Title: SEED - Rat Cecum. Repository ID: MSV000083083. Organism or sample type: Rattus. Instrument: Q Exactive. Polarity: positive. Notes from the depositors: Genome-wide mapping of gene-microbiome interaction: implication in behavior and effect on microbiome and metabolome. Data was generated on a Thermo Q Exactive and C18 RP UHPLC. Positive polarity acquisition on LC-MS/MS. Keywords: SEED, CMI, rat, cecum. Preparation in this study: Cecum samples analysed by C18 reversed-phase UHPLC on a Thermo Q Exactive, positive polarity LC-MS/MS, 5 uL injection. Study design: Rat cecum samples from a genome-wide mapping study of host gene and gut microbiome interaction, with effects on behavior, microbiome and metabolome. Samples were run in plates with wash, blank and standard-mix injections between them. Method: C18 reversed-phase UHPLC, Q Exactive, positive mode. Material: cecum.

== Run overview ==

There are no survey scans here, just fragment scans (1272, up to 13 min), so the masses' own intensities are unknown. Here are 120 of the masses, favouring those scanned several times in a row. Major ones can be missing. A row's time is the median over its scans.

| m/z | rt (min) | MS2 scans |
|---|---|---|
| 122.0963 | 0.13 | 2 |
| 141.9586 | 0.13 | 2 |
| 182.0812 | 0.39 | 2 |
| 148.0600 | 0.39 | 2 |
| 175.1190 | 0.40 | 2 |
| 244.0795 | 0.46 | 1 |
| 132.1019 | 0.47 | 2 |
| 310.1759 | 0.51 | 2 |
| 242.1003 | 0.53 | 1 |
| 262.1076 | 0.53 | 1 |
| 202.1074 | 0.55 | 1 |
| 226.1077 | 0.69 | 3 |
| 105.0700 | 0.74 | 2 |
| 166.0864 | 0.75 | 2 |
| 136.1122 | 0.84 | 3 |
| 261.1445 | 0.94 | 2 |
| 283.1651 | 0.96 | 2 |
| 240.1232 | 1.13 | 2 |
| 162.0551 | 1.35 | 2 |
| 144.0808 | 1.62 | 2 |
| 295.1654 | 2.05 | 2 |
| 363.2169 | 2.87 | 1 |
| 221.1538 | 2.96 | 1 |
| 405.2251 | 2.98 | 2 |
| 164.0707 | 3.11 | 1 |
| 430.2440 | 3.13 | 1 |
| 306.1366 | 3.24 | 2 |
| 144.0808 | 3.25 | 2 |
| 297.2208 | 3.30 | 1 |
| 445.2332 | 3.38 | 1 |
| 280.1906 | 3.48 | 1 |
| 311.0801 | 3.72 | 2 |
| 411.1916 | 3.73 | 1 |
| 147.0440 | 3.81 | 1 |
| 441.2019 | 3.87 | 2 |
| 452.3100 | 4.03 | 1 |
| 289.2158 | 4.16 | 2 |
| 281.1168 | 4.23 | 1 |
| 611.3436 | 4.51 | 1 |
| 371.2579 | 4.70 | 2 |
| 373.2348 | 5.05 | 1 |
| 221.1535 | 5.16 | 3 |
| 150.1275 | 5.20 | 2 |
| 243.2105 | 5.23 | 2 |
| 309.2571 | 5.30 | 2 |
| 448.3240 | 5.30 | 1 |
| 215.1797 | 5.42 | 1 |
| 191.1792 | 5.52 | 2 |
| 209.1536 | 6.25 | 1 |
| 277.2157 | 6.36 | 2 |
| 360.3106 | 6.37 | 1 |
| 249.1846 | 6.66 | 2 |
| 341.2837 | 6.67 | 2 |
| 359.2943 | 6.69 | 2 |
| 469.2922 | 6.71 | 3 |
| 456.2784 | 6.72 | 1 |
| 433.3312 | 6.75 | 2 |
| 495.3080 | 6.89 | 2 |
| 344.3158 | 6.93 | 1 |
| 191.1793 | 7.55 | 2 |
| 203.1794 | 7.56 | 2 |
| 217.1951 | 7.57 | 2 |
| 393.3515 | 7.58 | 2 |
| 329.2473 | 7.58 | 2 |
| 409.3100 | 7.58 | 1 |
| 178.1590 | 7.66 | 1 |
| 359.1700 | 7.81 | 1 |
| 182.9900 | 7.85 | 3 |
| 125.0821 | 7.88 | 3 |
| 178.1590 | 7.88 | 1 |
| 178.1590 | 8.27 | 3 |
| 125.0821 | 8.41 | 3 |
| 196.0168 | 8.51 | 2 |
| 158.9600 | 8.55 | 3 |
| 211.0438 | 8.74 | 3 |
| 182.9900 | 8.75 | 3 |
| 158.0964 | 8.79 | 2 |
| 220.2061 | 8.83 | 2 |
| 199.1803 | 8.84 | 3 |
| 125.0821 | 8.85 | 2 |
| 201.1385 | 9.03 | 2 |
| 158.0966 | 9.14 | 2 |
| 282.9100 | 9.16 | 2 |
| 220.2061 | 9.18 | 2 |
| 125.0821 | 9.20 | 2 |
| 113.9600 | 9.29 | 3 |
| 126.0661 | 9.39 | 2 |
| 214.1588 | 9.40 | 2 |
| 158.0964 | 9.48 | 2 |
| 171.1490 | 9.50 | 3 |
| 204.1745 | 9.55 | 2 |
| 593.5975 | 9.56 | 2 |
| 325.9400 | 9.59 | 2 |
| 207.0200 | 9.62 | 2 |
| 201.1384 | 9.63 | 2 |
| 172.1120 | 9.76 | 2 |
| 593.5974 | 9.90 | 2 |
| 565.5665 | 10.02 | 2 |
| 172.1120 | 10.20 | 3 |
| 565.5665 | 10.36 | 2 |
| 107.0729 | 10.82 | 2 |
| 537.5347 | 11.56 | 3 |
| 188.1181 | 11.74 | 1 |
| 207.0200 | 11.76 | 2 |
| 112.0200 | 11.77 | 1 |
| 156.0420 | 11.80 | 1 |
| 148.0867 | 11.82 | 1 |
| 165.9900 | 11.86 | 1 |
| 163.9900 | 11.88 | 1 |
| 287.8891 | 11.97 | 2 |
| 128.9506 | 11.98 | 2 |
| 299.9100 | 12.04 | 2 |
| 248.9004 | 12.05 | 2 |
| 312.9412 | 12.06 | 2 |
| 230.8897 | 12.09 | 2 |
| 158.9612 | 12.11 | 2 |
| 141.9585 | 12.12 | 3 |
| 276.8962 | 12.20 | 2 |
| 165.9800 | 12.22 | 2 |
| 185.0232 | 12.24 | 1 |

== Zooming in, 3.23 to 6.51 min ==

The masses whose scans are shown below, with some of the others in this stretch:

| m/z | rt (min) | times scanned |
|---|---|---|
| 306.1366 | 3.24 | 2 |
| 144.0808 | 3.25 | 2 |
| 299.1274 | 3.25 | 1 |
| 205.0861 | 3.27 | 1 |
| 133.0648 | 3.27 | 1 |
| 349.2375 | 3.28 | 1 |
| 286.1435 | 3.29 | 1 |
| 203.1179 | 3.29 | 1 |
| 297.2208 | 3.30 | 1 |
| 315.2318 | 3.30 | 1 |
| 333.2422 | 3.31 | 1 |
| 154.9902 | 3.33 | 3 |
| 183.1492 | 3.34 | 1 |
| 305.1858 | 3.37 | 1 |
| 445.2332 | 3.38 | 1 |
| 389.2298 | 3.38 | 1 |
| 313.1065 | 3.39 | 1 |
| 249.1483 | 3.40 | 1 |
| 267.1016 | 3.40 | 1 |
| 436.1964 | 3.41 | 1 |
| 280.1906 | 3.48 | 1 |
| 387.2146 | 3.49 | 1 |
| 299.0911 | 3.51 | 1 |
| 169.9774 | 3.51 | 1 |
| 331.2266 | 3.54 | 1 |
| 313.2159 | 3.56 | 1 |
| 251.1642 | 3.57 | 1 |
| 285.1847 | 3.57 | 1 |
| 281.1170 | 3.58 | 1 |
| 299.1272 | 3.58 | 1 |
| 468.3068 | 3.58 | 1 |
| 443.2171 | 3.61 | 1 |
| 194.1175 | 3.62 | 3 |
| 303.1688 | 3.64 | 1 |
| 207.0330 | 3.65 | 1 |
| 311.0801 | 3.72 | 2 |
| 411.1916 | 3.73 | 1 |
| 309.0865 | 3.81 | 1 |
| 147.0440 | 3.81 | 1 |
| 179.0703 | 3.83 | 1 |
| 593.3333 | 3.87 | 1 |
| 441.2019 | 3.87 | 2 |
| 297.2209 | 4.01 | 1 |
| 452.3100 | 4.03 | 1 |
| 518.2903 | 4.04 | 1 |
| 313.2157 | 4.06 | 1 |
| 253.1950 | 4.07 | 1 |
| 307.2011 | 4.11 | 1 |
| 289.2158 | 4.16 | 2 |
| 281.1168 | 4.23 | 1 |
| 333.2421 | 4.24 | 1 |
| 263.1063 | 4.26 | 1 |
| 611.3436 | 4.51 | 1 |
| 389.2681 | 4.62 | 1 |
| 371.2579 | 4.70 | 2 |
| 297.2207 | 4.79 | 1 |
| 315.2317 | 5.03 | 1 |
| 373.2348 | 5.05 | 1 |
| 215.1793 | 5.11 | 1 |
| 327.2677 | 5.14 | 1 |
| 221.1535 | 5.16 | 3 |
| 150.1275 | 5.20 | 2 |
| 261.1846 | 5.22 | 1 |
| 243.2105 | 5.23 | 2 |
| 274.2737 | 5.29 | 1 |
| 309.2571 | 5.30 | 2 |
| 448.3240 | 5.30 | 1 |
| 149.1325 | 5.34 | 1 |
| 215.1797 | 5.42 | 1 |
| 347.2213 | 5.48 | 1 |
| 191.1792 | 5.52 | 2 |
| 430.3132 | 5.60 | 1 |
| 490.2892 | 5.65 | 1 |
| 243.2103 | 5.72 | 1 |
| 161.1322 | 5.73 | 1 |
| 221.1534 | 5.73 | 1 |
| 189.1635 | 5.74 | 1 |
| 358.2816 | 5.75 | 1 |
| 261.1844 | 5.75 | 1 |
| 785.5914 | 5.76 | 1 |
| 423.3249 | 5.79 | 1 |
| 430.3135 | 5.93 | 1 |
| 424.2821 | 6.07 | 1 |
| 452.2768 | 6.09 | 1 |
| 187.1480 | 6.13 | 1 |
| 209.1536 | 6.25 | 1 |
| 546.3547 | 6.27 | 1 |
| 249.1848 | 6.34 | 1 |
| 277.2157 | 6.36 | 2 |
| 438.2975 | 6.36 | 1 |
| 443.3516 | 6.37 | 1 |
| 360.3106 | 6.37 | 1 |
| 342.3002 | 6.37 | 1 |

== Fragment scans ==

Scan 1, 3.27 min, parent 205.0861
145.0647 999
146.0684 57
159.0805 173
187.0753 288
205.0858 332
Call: Ion formula C12H13O3+; adduct and structure open. Confidence 1.00.
Peak formulas, by exact mass: 205.0858 precursor; 187.0753 C12H11O2+ (H2O lost); 159.0805 C11H11O+ (CH2O2 lost); 145.0647 C10H9O+ (C2H4O2 lost)

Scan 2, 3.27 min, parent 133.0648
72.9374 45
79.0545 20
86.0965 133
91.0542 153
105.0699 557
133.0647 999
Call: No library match. No confident formula. Mass differences fit CO to 105.0699, C2H2O to 91.0542. Fragments with one fitting formula: 105.0699 C8H9+, 91.0542 C7H7+, 86.0965 C5H12N+.

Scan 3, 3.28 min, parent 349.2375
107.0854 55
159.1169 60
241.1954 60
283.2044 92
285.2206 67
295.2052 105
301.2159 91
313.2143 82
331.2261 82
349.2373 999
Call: [M+H]+ of C21H32O4; best candidate, uncertain: Alfadolone, CC12CC(=O)C3C(CCC4CC(O)CCC43C)C1CCC2C(=O)CO. Confidence 0.61. Class: Steroids and steroid derivatives.
Chance of each structure for C21H32O4 [M+H]+: 0.61 Alfadolone, CC12CC(=O)C3C(CCC4CC(O)CCC43C)C1CCC2C(=O)CO; 0.07 CC(=O)C1(O)CCC2C3CCC4CC(O)CCC4(C)C3C(=O)CC21C; 0.05 CC12CCCCC1CCC1C2C2CC3(C(O)O2)C(C(=O)CO)CCC13; 0.04 CC12CCC(O)CC1CCC1C2C(=O)CC2(C)C1CCC(=O)C2(C)O; 0.23 not listed
Peak formulas, by exact mass: 349.2373 precursor; 331.2261 C21H31O3+ (H2O lost); 301.2159 C20H29O2+ (CH4O2 lost); 295.2052 C21H27O+ (3 H2O lost); 285.2206 C20H29O+ (CH2O2 + H2O lost); 241.1954 C18H25+ (C3H8O4 lost); 159.1169 C12H15+ (C9H18O4 lost); 107.0854 C8H11+

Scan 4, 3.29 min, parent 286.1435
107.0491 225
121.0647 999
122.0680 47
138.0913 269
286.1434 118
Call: Likely 3-(4-hydroxyphenyl)-N-[2-(4-hydroxyphenyl)ethyl]propanamide, O=C(CCc1ccc(O)cc1)NCCc1ccc(O)cc1 (C17H19NO3, [M+H]+). Confidence 0.72.
Chance of each structure for C17H19NO3 [M+H]+: 0.72 3-(4-hydroxyphenyl)-N-[2-(4-hydroxyphenyl)ethyl]propanamide, O=C(CCc1ccc(O)cc1)NCCc1ccc(O)cc1; 0.28 not listed
Peak formulas, by exact mass: 286.1434 precursor; 138.0913 C8H12NO+ (C9H8O2 lost); 121.0647 C8H9O+ (C9H11NO2 lost); 107.0491 C7H7O+ hydroxybenzyl

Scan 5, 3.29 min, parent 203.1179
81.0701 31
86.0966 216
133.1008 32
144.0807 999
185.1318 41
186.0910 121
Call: C12H15N2O+; most likely C12H14N2O as [M+H]+. No structure assigned. Confidence 0.97.
Chance of each structure for C12H14N2O [M+H]+: 0.19 N-Acetyltryptamine, CC(=O)NCCc1c[nH]c2ccccc12; 0.81 not listed
Peak formulas, by exact mass: 186.0910 C12H12NO+ (NH3 lost); 144.0807 C10H10N+ (C2H5NO lost)

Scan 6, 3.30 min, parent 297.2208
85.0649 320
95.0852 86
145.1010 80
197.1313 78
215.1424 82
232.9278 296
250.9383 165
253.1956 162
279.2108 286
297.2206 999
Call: Ion formula C21H29O+; adduct and structure open. Confidence 0.96. Class: Steroids and steroid derivatives.
Chance of each structure: 0.26 7-Dehydropregnenolone, CC(=O)C1CCC2C3=CC=C4CC(O)CCC4(C)C3CCC12C as [M+H-H2O]+; 0.18 CC(=O)C1CCC2C3=CC=C4C=CCCC4(C)C3CCC12C as [M+H]+; 0.56 not listed
Peak formulas, by exact mass: 297.2206 precursor; 279.2108 C21H27+ (H2O lost); 253.1956 C19H25+ (C2H4O lost); 215.1424 C15H19O+ (C6H10 lost); 145.1010 C11H13+ (C10H16O lost); 95.0852 C7H11+; 85.0649 C5H9O+

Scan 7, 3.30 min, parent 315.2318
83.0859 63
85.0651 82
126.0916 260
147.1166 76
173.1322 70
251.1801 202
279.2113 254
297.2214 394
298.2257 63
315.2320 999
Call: Ion formula C21H31O2+; adduct and structure open. This scan alone may not settle the call. Confidence 0.98.
Chance of each structure for C21H30O2 [M+H]+: 0.22 CC(=O)C1CCC2=C3CC=C4CC(O)CCC4(C)C3CCC21C; 0.78 not listed
Peak formulas, by exact mass: 315.2320 precursor; 297.2214 C21H29O+ (H2O lost); 279.2113 C21H27+ (2 H2O lost); 251.1801 C19H23+; 173.1322 C13H17+ (C8H14O2 lost); 147.1166 C11H15+ (C10H16O2 lost); 85.0651 C5H9O+; 83.0859 C6H11+

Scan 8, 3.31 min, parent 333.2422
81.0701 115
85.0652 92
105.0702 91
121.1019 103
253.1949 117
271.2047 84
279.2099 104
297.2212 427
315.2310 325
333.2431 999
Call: Ion formula C21H33O3+; adduct and structure open. Confidence 1.00. Class: Steroids and steroid derivatives.
Peak formulas, by exact mass: 333.2431 precursor; 315.2310 C21H31O2+ (H2O lost); 297.2212 C21H29O+ (2 H2O lost); 279.2099 C21H27+ (3 H2O lost); 271.2047 C19H27O+ (C2H6O2 lost); 253.1949 C19H25+; 121.1019 C9H13+; 105.0702 C8H9+; 85.0652 C5H9O+; 81.0701 C6H9+

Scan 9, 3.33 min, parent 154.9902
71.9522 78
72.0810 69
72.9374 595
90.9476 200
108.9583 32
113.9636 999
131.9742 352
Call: Reads as inorganic or metal-containing ion. Confidence 0.80.

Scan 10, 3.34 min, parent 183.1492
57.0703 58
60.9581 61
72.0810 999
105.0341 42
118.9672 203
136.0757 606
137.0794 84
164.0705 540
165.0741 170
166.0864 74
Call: Ion formula C10H19N2O+; adduct and structure open. Some main peaks are unassigned, so the spectrum may be mixed.

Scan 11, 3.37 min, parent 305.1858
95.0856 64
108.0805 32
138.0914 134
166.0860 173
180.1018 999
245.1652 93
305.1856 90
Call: Ion formula C17H25N2O3+; adduct and structure open. Confidence 0.98.
Peak formulas, by exact mass: 305.1856 precursor; 245.1652 C15H21N2O+ (C2H4O2 lost); 180.1018 C10H14NO2+ (C7H11NO lost); 166.0860 C9H12NO2+ (C8H13NO lost); 138.0914 C8H12NO+ (C9H13NO2 lost); 95.0856 C7H11+

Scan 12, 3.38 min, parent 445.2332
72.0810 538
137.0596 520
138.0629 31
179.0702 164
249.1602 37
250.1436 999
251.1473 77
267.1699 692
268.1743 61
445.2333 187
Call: [M+H]+ of C24H32N2O6; best candidate, uncertain: JBIR-94, COc1cc(CCC(=O)NCCCCNC(=O)CCc2ccc(O)c(OC)c2)ccc1O. Confidence 0.70. Class: Phenols.
Chance of each structure for C24H32N2O6 [M+H]+: 0.70 JBIR-94, COc1cc(CCC(=O)NCCCCNC(=O)CCc2ccc(O)c(OC)c2)ccc1O; 0.30 not listed
Peak formulas, by exact mass: 445.2333 precursor; 267.1699 C14H23N2O3+ (C10H10O3 lost); 250.1436 C14H20NO3+ (C10H13NO3 lost); 179.0702 C10H11O3+; 137.0596 C8H9O2+; 72.0810 C4H10N+

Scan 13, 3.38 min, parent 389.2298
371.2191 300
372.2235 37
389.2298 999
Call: [M+Na]+ of C21H34O5; best candidate, uncertain: Arbaprostil, CCCCCC(C)(O)C=CC1C(O)CC(=O)C1CC=CCCCC(=O)O. Confidence 0.65. Class: Fatty Acyls.
Chance of each structure for C21H34O5 [M+Na]+: 0.65 Arbaprostil, CCCCCC(C)(O)C=CC1C(O)CC(=O)C1CC=CCCCC(=O)O; 0.04 Prostaglandin E2 methyl ester, CCCCCC(O)C=CC1C(O)CC(=O)C1CC=CCCCC(=O)OC; 0.03 CCCCCC(O)C=CC1C(CCCCCCC(=O)O)=C(C=O)CC1O; 0.28 not listed
Peak formulas, by exact mass: 389.2298 precursor; 371.2191 C21H32NaO4+ (H2O lost)

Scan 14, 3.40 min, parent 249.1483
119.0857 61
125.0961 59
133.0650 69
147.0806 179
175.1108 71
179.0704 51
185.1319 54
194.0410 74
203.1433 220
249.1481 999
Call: C15H21O3+; most likely C15H20O3 as [M+H]+. No structure assigned. Confidence 0.84.
Chance of each structure for C15H20O3 [M+H]+: 0.14 Terrecyclic Acid, C=C1C(=O)CC2C3CCC(C(=O)O)C12CC3(C)C; 0.86 not listed
Peak formulas, by exact mass: 249.1481 precursor; 203.1433 C14H19O+ (CH2O2 lost); 185.1319 C14H17+ (CH2O2 + H2O lost); 179.0704 C10H11O3+ (C5H10 lost); 175.1108 C12H15O+ (C3H6O2 lost); 147.0806 C10H11O+ (C5H10O2 lost); 133.0650 C9H9O+ (C6H12O2 lost); 125.0961 C8H13O+ (C7H8O2 lost); 119.0857 C9H11+ (C6H10O3 lost)

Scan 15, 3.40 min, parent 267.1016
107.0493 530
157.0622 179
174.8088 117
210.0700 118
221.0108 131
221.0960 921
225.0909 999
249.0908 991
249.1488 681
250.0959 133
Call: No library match. Ranked ion formulas (unconfirmed): C17H15O3+ 0.95. Under C17H15O3+: assigned product ions: 249.0908 C17H13O2+, 225.0909 C15H13O2+, 221.0960 C16H13O+, 107.0493 C7H7O+. Mass differences fit H2O to 249.0908, C2H2O to 225.0909, CH2O2 to 221.0960.

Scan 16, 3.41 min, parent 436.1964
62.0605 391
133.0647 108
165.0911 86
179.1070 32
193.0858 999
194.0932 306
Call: Formula only (level 4): ion C22H30NO8+; adduct uncertain.
Peak formulas, by exact mass: 194.0932 C11H14O3+•; 193.0858 C11H13O3+; 165.0911 C10H13O2+; 133.0647 C9H9O+

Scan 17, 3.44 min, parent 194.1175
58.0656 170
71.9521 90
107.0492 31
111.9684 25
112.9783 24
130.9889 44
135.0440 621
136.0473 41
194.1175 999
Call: C11H16NO2+; most likely C11H16NO2 as [M]+. No structure assigned. Confidence 0.81.
Chance of each structure for C11H16NO2 [M]+: 0.48 (4-carboxyphenyl)methyl-trimethylazanium, C[N+](C)(C)Cc1ccc(C(=O)O)cc1; 0.03 (3-carboxyphenyl)methyl-trimethylazanium, C[N+](C)(C)Cc1cccc(C(=O)O)c1; 0.49 not listed
Peak formulas, by exact mass: 194.1175 precursor; 135.0440 C8H7O2+ (C3H9N lost); 107.0492 C7H7O+ (C4H9NO lost); 58.0656 C3H8N+ (C8H8O2 lost)

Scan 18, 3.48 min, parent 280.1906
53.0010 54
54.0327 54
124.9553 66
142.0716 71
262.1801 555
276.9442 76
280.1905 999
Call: Tentative composition C16H26NO3+. Confidence 0.86.
Chance of each structure for C16H25NO3 [M+H]+: 0.10 CC1CC(O)C23CCCN4CCCC42C(=O)CC3C1O; 0.06 CC1CC(O)C2(CCCN3CCCC32)C2CC(=O)OC12; 0.06 Serratezomine A, CC1CC2OC(=O)CC(C1O)C21CCCN2CCCC21; 0.78 not listed
Peak formulas, by exact mass: 280.1905 precursor; 262.1801 C16H24NO2+ (H2O lost)

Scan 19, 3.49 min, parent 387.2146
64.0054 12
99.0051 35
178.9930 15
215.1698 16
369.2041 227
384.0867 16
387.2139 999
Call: Tentative composition C21H32NaO5+. Confidence 0.84.
Peak formulas, by exact mass: 387.2139 precursor; 369.2041 C21H30NaO4+ (H2O lost); 99.0051 C2H4NaO3+

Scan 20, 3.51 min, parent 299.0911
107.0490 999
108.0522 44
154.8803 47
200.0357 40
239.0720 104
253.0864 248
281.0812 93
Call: C17H15O5+; most likely C17H14O5 as [M+H]+. No structure assigned. Confidence 0.86.
Chance of each structure for C17H14O5 [M+H]+: 0.49 O=C1C=C(c2ccc(O)cc2O)C(Cc2ccc(O)cc2)O1; 0.04 O=C(O)C=C1c2ccc(O)cc2OC1Cc1ccc(O)cc1; 0.03 O=C1OC(Cc2ccc(O)cc2)C(c2ccc(O)cc2)=C1O; 0.44 not listed
Peak formulas, by exact mass: 281.0812 C17H13O4+ (H2O lost); 253.0864 C16H13O3+ (CH2O2 lost); 107.0490 C7H7O+ (C10H8O4 lost)

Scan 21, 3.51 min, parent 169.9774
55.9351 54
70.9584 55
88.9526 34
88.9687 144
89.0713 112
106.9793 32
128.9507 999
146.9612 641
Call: Reads as inorganic or metal-containing ion. Confidence 0.80.

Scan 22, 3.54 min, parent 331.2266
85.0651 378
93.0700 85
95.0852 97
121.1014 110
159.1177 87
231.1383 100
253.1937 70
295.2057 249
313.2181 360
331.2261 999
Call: Ion formula C21H31O3+; adduct and structure open. Confidence 0.98. Class: Steroids and steroid derivatives. This scan alone may not settle the call.
Peak formulas, by exact mass: 331.2261 precursor; 295.2057 C21H27O+ (2 H2O lost); 231.1383 C15H19O2+ (C6H12O lost); 159.1177 C12H15+ (C9H16O3 lost); 121.1014 C9H13+; 95.0852 C7H11+; 93.0700 C7H9+; 85.0651 C5H9O+

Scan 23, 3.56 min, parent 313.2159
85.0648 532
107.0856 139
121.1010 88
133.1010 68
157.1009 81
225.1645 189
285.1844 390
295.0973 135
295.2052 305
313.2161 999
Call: Ion formula C21H29O2+; adduct and structure open. Confidence 1.00. Class: Steroids and steroid derivatives.
Peak formulas, by exact mass: 313.2161 precursor; 295.2052 C21H27O+ (H2O lost); 285.1844 C19H25O2+ (C2H4 lost); 225.1645 C17H21+ (C4H8O2 lost); 157.1009 C12H13+ (C9H16O2 lost); 133.1010 C10H13+ (C11H16O2 lost); 121.1010 C9H13+ (C12H16O2 lost); 107.0856 C8H11+; 85.0648 C5H9O+

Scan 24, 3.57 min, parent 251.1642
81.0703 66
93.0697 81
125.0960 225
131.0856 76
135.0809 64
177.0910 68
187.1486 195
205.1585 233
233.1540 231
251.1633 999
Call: C15H23O3+; most likely C15H22O3 as [M+H]+. No structure assigned. Confidence 0.91.
Peak formulas, by exact mass: 251.1633 precursor; 233.1540 C15H21O2+ (H2O lost); 205.1585 C14H21O+ (CH2O2 lost); 187.1486 C14H19+ (CH2O2 + H2O lost); 177.0910 C11H13O2+ (C4H10O lost); 135.0809 C9H11O+ (C6H12O2 lost); 131.0856 C10H11+ (C5H12O3 lost); 125.0960 C8H13O+ (C7H10O2 lost); 93.0697 C7H9+ (C8H14O3 lost); 81.0703 C6H9+ (C9H14O3 lost)

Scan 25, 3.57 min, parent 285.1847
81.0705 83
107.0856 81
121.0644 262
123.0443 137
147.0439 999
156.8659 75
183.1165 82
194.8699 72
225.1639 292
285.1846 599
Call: Ion formula C19H25O2+; adduct and structure open. Confidence 0.96.
Peak formulas, by exact mass: 285.1846 precursor; 225.1639 C17H21+ (C2H4O2 lost); 183.1165 C14H15+ (C5H10O2 lost); 147.0439 C9H7O2+ (C10H18 lost); 123.0443 C7H7O2+ (C12H18 lost); 121.0644 C8H9O+ (C11H16O lost); 107.0856 C8H11+ (C11H14O2 lost); 81.0705 C6H9+

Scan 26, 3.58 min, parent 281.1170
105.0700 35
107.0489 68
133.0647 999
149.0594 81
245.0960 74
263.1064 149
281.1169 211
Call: Ion formula C18H17O3+; adduct and structure open. Confidence 0.98. Class: Furanoid lignans.
Peak formulas, by exact mass: 281.1169 precursor; 263.1064 C18H15O2+ (H2O lost); 245.0960 C18H13O+ (2 H2O lost); 149.0594 C9H9O2+ (C9H8O lost); 133.0647 C9H9O+ (C9H8O2 lost); 107.0489 C7H7O+ (C11H10O2 lost)

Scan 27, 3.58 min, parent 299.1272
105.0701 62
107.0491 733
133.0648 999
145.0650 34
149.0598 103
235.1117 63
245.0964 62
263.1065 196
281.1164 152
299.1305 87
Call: Enterolactone, C18H18O4, [M+H]+, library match (level 2). SMILES O=C1OCC(Cc2cccc(O)c2)C1Cc1cccc(O)c1. (Lignans, neolignans and related compounds / Furanoid lignans).
Peak formulas, by exact mass: 299.1305 precursor; 281.1164 C18H17O3+ (H2O lost); 263.1065 C18H15O2+ (2 H2O lost); 245.0964 C18H13O+ (3 H2O lost); 235.1117 C17H15O+ (CH2O2 + H2O lost); 149.0598 C9H9O2+ (C9H10O2 lost); 145.0650 C10H9O+ (C8H10O3 lost); 133.0648 C9H9O+ (C9H10O3 lost); 107.0491 C7H7O+ (C11H12O3 lost); 105.0701 C8H9+ (C10H10O4 lost)

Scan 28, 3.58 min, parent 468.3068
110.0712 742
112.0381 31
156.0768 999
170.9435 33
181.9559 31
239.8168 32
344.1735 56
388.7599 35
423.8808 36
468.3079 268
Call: Tentative composition C24H42N3O6+. Confidence 0.65.
Peak formulas, by exact mass: 468.3079 precursor; 156.0768 C6H10N3O2+; 110.0712 C5H8N3+

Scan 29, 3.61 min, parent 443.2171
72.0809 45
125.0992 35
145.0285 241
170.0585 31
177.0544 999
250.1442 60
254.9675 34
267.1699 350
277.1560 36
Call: Ion formula C24H31N2O6+; adduct and structure open. Confidence 0.95. Class: Cinnamic acids and derivatives.
Peak formulas, by exact mass: 267.1699 C14H23N2O3+ (C10H8O3 lost); 250.1442 C14H20NO3+ (C10H11NO3 lost); 177.0544 C10H9O3+; 145.0285 C9H5O2+; 72.0809 C4H10N+

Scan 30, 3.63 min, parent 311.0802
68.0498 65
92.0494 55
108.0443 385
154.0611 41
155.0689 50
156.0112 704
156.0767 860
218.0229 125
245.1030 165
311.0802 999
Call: Neutral formula C12H14N4O4S ([M+H]+); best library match Sulfadimethoxine, SMILES COc1cc(NS(=O)(=O)c2ccc(N)cc2)nc(OC)n1. Ambiguous: Sulfadoxine (COc1ncnc(NS(=O)(=O)c2ccc(N)cc2)c1OC) fits too. Class: Benzenoids > Benzene and substituted derivatives.
Peak formulas, by exact mass: 311.0802 precursor; 245.1030 C12H13N4O2+ (H2O2S lost); 218.0229 C6H8N3O4S+ (C6H7N lost); 156.0767 C6H10N3O2+ (C6H5NO2S lost); 156.0112 C6H6NO2S+ (C6H9N3O2 lost); 154.0611 C6H8N3O2+ (C6H7NO2S lost); 108.0443 C6H6NO+; 92.0494 C6H6N+

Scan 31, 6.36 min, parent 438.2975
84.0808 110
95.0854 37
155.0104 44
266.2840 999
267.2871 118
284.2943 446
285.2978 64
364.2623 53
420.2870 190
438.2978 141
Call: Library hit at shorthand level: LPE O-16:1 | C21H44NO6P | [M+H]+.
Peak formulas, by exact mass: 438.2978 precursor; 420.2870 C21H43NO5P+ (H2O lost); 364.2623 C18H39NO4P+ (C3H6O2 lost); 284.2943 C18H38NO+ (C3H7O5P lost); 266.2840 C18H36N+ (C3H9O6P lost); 155.0104 C3H8O5P+; 95.0854 C7H11+; 84.0808 C5H10N+

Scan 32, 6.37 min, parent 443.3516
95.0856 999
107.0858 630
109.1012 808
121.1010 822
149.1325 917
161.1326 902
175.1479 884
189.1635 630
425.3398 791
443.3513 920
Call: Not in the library, but it fragments like 22-Hydoxy-2-hopen-1-one (CC(C)(O)C1CCC2(C)C1CCC1(C)C2CCC2C3(C)C(=O)C=CC(C)(C)C3CCC21C) offset by +1.9793 = +O -CH2. Likely C29H46O3, observed as [M+H]+. The scaffold is a hypothesis.
Peak formulas, by exact mass: 443.3513 precursor; 425.3398 C29H45O2+ (H2O lost); 189.1635 C14H21+; 175.1479 C13H19+; 161.1326 C12H17+; 149.1325 C11H17+; 121.1010 C9H13+; 109.1012 C8H13+; 107.0858 C8H11+; 95.0856 C7H11+

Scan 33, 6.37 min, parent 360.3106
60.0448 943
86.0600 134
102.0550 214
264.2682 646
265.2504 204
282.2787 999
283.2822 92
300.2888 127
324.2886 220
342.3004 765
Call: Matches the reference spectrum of Cer 20:0;O3: C20H41NO4, ion [M+H]+.
Peak formulas, by exact mass: 342.3004 C20H40NO3+ (H2O lost); 324.2886 C20H38NO2+ (2 H2O lost); 300.2888 C18H38NO2+ (C2H4O2 lost); 282.2787 C18H36NO+ (C2H6O3 lost); 264.2682 C18H34N+; 102.0550 C4H8NO2+; 86.0600 C4H8NO+; 60.0448 C2H6NO+

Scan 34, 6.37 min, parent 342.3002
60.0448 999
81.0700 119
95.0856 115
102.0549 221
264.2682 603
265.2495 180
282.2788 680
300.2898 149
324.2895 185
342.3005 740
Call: Appears at about the same time as scan 33, and the two masses fit one molecule, C20H41NO4, as [M+H]+ there and [M+H-H2O]+ here. The ion is then C20H40NO3+.
Peak formulas, by exact mass: 342.3005 precursor; 324.2895 C20H38NO2+ (H2O lost); 300.2898 C18H38NO2+ (C2H2O lost); 282.2788 C18H36NO+ (C2H4O2 lost); 264.2682 C18H34N+ (C2H6O3 lost); 102.0549 C4H8NO2+; 95.0856 C7H11+; 81.0700 C6H9+; 60.0448 C2H6NO+

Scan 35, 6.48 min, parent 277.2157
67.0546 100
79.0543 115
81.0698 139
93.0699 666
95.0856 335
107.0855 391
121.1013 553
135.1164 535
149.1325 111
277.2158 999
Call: Ion formula C18H29O2+; adduct and structure open. Confidence 1.00. Class: Fatty Acyls.
Peak formulas, by exact mass: 277.2158 precursor; 149.1325 C11H17+ (C7H12O2 lost); 135.1164 C10H15+ (C8H14O2 lost); 121.1013 C9H13+ (C9H16O2 lost); 107.0855 C8H11+ (C10H18O2 lost); 95.0856 C7H11+ (C11H18O2 lost); 93.0699 C7H9+ (C11H20O2 lost); 81.0698 C6H9+ (C12H20O2 lost); 79.0543 C6H7+ (C12H22O2 lost); 67.0546 C5H7+

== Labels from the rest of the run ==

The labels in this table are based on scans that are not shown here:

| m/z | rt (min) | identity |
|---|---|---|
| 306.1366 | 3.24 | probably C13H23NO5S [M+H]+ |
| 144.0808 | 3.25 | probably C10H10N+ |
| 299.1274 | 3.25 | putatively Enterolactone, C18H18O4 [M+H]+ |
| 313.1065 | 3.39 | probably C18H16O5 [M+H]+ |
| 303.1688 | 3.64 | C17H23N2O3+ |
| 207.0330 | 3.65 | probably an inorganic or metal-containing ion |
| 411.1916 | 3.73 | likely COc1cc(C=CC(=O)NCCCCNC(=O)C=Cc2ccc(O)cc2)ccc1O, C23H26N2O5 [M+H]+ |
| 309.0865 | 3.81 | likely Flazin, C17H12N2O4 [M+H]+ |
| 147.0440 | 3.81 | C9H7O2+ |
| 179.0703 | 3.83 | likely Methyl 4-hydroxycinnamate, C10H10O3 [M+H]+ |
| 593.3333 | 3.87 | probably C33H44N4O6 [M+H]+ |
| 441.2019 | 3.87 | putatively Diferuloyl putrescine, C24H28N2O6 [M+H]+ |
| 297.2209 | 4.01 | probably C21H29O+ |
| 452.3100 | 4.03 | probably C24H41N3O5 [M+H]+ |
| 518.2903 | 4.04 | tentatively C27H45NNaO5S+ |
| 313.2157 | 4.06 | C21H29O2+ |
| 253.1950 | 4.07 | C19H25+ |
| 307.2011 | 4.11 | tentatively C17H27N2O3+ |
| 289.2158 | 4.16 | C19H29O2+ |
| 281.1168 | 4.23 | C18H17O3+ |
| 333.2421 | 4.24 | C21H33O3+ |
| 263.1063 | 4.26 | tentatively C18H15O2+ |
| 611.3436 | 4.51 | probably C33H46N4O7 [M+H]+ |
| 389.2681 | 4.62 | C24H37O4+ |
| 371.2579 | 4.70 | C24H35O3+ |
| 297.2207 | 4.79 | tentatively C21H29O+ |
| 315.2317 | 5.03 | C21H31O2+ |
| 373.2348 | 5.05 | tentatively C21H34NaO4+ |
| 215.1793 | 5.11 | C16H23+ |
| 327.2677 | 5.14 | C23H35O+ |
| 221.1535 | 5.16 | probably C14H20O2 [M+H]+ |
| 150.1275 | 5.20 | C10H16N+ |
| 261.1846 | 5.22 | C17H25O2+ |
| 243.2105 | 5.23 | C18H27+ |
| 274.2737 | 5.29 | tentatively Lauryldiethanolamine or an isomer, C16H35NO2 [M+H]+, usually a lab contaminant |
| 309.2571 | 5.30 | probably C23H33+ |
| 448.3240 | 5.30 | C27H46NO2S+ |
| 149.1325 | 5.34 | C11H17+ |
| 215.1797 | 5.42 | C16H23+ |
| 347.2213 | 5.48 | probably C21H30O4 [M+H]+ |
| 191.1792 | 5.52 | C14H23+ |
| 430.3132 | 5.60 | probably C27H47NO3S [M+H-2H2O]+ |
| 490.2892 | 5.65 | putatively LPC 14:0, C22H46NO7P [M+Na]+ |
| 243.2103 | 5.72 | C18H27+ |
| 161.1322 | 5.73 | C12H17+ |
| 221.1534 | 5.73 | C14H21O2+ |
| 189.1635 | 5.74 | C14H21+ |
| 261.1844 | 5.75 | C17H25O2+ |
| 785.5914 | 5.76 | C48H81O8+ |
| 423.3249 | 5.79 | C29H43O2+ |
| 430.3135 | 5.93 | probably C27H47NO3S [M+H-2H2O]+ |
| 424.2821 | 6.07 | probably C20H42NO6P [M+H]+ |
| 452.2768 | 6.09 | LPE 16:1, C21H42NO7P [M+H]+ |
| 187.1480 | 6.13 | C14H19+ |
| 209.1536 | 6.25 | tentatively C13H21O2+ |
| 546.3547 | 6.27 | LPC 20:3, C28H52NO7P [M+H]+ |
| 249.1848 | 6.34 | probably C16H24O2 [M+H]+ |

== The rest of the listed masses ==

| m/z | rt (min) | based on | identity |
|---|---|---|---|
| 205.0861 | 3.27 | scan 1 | C12H13O3+ |
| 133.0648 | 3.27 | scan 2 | no label |
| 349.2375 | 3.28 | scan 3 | tentatively Alfadolone, C21H32O4 [M+H]+ |
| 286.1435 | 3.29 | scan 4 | likely 3-(4-hydroxyphenyl)-N-[2-(4-hydroxyphenyl)ethyl]propanamide, C17H19NO3 [M+H]+ |
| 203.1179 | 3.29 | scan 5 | probably C12H14N2O [M+H]+ |
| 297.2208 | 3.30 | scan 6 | C21H29O+ |
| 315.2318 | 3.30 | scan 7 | probably C21H31O2+ |
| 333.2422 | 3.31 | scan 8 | C21H33O3+ |
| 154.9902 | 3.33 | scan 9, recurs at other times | probably an inorganic or metal-containing ion (perhaps background, or a peak's tail) |
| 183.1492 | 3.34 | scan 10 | probably C10H19N2O+ (the spectrum may be mixed) |
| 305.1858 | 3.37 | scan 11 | C17H25N2O3+ |
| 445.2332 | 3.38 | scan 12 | tentatively JBIR-94, C24H32N2O6 [M+H]+ |
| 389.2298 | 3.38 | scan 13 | tentatively Arbaprostil, C21H34O5 [M+Na]+ |
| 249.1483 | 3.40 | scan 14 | probably C15H20O3 [M+H]+ |
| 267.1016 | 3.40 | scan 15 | no label |
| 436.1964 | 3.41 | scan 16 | C22H30NO8+ |
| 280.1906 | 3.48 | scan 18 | tentatively C16H26NO3+ |
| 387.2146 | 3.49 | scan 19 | tentatively C21H32NaO5+ |
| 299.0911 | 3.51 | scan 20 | probably C17H14O5 [M+H]+ |
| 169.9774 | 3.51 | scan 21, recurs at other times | probably an inorganic or metal-containing ion (perhaps background, or a peak's tail) |
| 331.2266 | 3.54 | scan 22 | probably C21H31O3+ |
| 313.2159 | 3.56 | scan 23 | C21H29O2+ |
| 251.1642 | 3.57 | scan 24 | probably C15H22O3 [M+H]+ |
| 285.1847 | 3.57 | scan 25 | C19H25O2+ |
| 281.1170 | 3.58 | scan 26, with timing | probably [M+H-H2O]+ of the molecule that gives 299.1272 (putatively Enterolactone) |
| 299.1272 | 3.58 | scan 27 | putatively Enterolactone, C18H18O4 [M+H]+ |
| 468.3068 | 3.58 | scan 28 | tentatively C24H42N3O6+ |
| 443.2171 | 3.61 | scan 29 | C24H31N2O6+ |
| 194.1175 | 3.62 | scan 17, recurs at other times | probably C11H16NO2 [M]+ (perhaps background, or a peak's tail) |
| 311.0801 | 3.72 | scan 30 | putatively Sulfadimethoxine or an isomer, C12H14N4O4S [M+H]+, often an added standard |
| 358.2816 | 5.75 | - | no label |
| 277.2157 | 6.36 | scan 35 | C18H29O2+ |
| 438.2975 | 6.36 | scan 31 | putatively LPE O-16:1, C21H44NO6P [M+H]+ |
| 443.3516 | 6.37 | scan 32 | probably C29H46O3 [M+H]+ |
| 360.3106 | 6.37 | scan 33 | putatively Cer 20:0;O3, C20H41NO4 [M+H]+ |
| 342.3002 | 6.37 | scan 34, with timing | probably [M+H-H2O]+ of the molecule that gives 360.3106 (putatively Cer 20:0;O3) |

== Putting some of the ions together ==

- At 3.58 min, 2 masses probably come from one molecule, putatively Enterolactone (C18H18O4): 299.1272 [M+H]+ and 281.1170 [M+H-H2O]+.
- At 6.37 min, 2 masses probably come from one molecule, putatively Cer 20:0;O3 (C20H41NO4): 360.3106 [M+H]+ and 342.3002 [M+H-H2O]+.